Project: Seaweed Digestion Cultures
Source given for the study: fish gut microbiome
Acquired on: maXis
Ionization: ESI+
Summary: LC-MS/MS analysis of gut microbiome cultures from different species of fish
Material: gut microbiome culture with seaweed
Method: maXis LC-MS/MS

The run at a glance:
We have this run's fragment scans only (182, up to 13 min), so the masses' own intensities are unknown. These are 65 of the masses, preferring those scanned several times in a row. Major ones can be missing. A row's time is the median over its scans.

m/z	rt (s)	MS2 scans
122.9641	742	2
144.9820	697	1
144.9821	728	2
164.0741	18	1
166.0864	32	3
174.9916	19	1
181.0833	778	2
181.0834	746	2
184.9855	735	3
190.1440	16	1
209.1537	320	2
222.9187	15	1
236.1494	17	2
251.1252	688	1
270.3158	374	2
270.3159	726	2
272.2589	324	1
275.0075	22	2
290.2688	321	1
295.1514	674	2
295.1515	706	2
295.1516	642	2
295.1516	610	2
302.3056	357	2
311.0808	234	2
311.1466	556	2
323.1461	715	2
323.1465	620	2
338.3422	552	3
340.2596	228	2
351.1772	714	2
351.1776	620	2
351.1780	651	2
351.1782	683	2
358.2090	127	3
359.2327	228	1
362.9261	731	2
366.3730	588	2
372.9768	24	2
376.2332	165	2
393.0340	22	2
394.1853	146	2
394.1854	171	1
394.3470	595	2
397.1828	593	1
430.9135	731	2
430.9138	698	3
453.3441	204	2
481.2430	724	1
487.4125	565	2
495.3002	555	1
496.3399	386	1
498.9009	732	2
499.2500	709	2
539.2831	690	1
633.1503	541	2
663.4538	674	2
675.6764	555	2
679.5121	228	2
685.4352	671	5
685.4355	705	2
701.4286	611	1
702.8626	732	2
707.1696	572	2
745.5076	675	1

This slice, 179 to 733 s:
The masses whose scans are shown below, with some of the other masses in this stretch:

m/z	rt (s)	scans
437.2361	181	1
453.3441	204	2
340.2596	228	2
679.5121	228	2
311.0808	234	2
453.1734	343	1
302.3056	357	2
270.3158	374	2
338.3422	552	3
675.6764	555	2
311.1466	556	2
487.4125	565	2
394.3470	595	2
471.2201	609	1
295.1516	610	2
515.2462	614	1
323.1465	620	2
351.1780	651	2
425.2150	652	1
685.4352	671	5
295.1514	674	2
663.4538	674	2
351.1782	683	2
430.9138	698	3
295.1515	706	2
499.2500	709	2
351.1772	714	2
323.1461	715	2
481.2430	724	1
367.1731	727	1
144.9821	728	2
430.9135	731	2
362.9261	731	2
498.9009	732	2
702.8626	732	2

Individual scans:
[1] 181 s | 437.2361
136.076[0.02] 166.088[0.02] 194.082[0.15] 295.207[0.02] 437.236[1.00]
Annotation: Ion formula C18H38NaO10+; adduct and structure open. Another ion of the same compound would help confirm this.

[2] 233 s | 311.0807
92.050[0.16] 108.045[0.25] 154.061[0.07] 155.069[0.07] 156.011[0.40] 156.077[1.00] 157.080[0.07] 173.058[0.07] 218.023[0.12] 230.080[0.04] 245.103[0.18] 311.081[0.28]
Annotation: Likely Sulfadimethoxine, COc1cc(NS(=O)(=O)c2ccc(N)cc2)nc(OC)n1 (C12H14N4O4S, [M+H]+).
Ranked candidates for C12H14N4O4S [M+H]+:
  Sulfadimethoxine, COc1cc(NS(=O)(=O)c2ccc(N)cc2)nc(OC)n1, p=0.79
  sulphamoprine, COc1cc(OC)nc(NS(=O)(=O)c2ccc(N)cc2)n1, p=0.09
  Sulfadoxine, COc1ncnc(NS(=O)(=O)c2ccc(N)cc2)c1OC, p=0.05
  something else, p=0.07
Peaks:
  m/z 311.081 precursor
  m/z 245.103 C12H13N4O2+
  m/z 218.023 C6H8N3O4S+ (*S(=O)(=O)Nc1cc(OC)nc(OC)n1)
  m/z 156.077 C6H10N3O2+ (*Nc1cc(OC)nc(OC)n1)
  m/z 156.011 C6H6NO2S+ (*S(=O)(=O)c1ccc(N)cc1)
  m/z 154.061 C6H8N3O2+ (*Nc1cc(OC)nc(OC)n1)
  m/z 108.045 C6H6NO+
  m/z 92.050 C6H6N+ (*c1ccc(N)cc1)

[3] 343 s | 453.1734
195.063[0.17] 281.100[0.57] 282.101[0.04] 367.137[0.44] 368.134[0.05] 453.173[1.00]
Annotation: [M+Na]+ of C20H30O10; best candidate, uncertain: CC1CC(=O)OC(C)CC(=O)OC(C)CC(=O)OC(C)CC(=O)OC(C)CC(=O)O1.
Ranked candidates for C20H30O10 [M+Na]+:
  CC1CC(=O)OC(C)CC(=O)OC(C)CC(=O)OC(C)CC(=O)OC(C)CC(=O)O1, p=0.51
  CCC1OC(=O)C(CC)OC(=O)C(CC)OC(=O)C(CC)OC(=O)C(CC)OC1=O, p=0.04
  something else, p=0.45
Peaks:
  m/z 453.173 precursor
  m/z 195.063 C8H12NaO4+

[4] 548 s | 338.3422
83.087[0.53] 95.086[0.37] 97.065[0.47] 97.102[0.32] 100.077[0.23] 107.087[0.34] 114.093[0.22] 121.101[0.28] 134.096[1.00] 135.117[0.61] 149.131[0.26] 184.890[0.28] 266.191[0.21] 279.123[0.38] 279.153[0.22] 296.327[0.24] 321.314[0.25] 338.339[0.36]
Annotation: Ion formula C22H44NO+; adduct and structure open.
Peaks:
  m/z 338.339 precursor
  m/z 321.314 C22H41O+
  m/z 135.117 C10H15+
  m/z 121.101 C9H13+
  m/z 114.093 C6H12NO+
  m/z 107.087 C8H11+
  m/z 100.077 C5H10NO+
  m/z 97.102 C7H13+
  m/z 97.065 C6H9O+
  m/z 95.086 C7H11+
  m/z 83.087 C6H11+

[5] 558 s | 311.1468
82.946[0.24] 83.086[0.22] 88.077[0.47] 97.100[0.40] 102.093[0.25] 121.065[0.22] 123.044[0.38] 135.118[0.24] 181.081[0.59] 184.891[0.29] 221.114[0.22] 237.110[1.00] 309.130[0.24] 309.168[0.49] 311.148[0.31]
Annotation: Tentative composition C14H24NaO6+. The call may need more than this one scan.
Peaks:
  m/z 311.148 precursor
  m/z 237.110 C11H18NaO4+
  m/z 221.114 C11H18NaO3+
  m/z 135.118 C10H15+
  m/z 121.065 C8H9O+
  m/z 97.100 C7H13+
  m/z 83.086 C6H11+

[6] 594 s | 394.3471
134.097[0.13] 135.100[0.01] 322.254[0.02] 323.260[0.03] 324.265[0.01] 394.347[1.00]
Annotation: Likely DODPA, CC(C)(C)CC(C)(C)c1ccc(Nc2ccc(C(C)(C)CC(C)(C)C)cc2)cc1 (C28H43N, [M+H]+). Class: Benzene and substituted derivatives.
Ranked candidates for C28H43N [M+H]+:
  DODPA, CC(C)(C)CC(C)(C)c1ccc(Nc2ccc(C(C)(C)CC(C)(C)C)cc2)cc1, p=0.71
  CCCCCC(C)(C)c1ccc(Nc2ccc(C(C)(C)CCCCC)cc2)cc1, p=0.12
  CCC(C)(C)C(C)(C)c1ccc(Nc2ccc(C(C)(C)C(C)(C)CC)cc2)cc1, p=0.04
  something else, p=0.13
Peaks:
  m/z 394.347 precursor
  m/z 322.254 C23H32N+ (*C(C)(C)c1ccc(Nc2ccc(C(C)(C)CC(C)(C)C)cc2)cc1)
  m/z 134.097 C9H12N+

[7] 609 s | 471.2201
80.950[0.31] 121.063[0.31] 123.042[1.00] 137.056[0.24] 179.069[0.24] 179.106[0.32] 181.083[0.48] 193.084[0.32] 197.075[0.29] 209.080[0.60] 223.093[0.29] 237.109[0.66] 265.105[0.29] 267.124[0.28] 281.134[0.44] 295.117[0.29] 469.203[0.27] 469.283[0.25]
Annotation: No confident match or formula.

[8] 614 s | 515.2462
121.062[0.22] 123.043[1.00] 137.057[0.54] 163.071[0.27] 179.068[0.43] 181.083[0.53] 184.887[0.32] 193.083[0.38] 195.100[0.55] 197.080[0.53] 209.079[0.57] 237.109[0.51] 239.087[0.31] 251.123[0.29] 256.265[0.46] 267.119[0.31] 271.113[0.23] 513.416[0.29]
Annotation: Tentative composition C21H35N6O9+. The call may need more than this one scan.
Peaks:
  m/z 179.068 C6H7N6O+
  m/z 163.071 C5H11N2O4+
  m/z 121.062 C3H9N2O3+

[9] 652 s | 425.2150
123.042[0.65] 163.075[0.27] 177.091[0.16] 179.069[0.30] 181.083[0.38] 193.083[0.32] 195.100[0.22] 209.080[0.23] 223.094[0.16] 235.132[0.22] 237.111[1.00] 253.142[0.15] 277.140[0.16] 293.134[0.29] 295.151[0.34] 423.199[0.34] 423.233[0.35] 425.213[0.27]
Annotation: Likely formula C20H34O8 ([M+Na]+, ion C20H34NaO8+).
Peaks:
  m/z 425.213 precursor
  m/z 295.151 C14H24NaO5+
  m/z 277.140 C14H22NaO4+
  m/z 223.094 C10H16NaO4+
  m/z 195.100 C9H16NaO3+
  m/z 193.083 C9H14NaO3+
  m/z 181.083 C8H14NaO3+
  m/z 179.069 C8H12NaO3+
  m/z 177.091 C11H13O2+

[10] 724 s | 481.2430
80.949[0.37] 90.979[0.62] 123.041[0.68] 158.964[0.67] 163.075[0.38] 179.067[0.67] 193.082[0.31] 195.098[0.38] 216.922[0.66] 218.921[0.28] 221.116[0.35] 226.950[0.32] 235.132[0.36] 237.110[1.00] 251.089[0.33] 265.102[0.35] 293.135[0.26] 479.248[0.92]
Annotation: Likely formula C23H38O9 ([M+Na]+, ion C23H38NaO9+). This scan alone may not settle the call.
Peaks:
  m/z 293.135 C14H22NaO5+
  m/z 251.089 C11H16NaO5+
  m/z 237.110 C11H18NaO4+
  m/z 179.067 C8H12NaO3+
  m/z 90.979 C3NaO2+

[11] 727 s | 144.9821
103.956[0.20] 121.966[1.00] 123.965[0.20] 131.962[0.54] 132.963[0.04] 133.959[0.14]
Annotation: Likely inorganic or metal-containing ion.

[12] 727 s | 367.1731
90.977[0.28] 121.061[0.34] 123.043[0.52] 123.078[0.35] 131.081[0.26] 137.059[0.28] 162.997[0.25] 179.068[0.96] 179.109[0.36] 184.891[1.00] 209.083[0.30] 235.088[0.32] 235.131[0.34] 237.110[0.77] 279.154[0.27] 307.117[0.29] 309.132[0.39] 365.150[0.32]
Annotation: Tentative composition C17H28NaO7+. The call may need more than this one scan.
Peaks:
  m/z 307.117 C14H20NaO6+
  m/z 237.110 C11H18NaO4+
  m/z 235.131 C12H20NaO3+
  m/z 209.083 C11H13O4+
  m/z 179.068 C8H12NaO3+
  m/z 123.078 C6H12NaO+

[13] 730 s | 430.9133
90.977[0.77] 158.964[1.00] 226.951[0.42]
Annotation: Likely salt cluster ion.

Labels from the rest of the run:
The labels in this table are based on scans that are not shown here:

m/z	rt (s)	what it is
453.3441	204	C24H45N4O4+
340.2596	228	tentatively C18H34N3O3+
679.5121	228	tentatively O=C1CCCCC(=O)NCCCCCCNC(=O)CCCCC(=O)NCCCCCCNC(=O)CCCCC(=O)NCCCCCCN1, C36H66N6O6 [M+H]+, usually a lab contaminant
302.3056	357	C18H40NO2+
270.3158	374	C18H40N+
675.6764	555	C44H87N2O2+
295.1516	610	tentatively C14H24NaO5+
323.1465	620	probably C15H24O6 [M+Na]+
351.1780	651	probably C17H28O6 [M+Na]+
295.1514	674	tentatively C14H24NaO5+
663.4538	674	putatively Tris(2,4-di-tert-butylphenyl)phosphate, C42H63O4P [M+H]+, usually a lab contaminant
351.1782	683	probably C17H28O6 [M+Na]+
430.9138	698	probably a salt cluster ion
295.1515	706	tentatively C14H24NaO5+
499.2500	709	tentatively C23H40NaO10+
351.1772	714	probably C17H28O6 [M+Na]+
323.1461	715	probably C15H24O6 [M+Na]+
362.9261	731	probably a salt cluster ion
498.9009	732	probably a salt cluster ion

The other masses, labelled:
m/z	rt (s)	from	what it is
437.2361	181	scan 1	probably C18H38NaO10+
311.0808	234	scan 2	likely Sulfadimethoxine, C12H14N4O4S [M+H]+, often an added standard
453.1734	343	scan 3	tentatively CC1CC(=O)OC(C)CC(=O)OC(C)CC(=O)OC(C)CC(=O)OC(C)CC(=O)O1, C20H30O10 [M+Na]+, usually a lab contaminant
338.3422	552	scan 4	C22H44NO+
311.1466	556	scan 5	tentatively C14H24NaO6+
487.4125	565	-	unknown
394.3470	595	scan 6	likely DODPA, C28H43N [M+H]+, usually a lab contaminant
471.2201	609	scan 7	unknown
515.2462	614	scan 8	tentatively C21H35N6O9+
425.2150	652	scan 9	probably C20H34O8 [M+Na]+
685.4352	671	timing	probably [M+Na]+ of the molecule that gives 663.4538 (putatively Tris(2,4-di-tert-butylphenyl)phosphate), usually a lab contaminant
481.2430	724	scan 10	probably C23H38O9 [M+Na]+
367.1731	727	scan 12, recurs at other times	tentatively C17H28NaO7+ (perhaps background, or a peak's tail)
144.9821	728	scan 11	probably an inorganic or metal-containing ion
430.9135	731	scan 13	probably a salt cluster ion
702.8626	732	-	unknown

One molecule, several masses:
- At 674 s, 2 masses probably come from one molecule, putatively Tris(2,4-di-tert-butylphenyl)phosphate (C42H63O4P), usually a lab contaminant: 663.4538 [M+H]+ and 685.4352 [M+Na]+.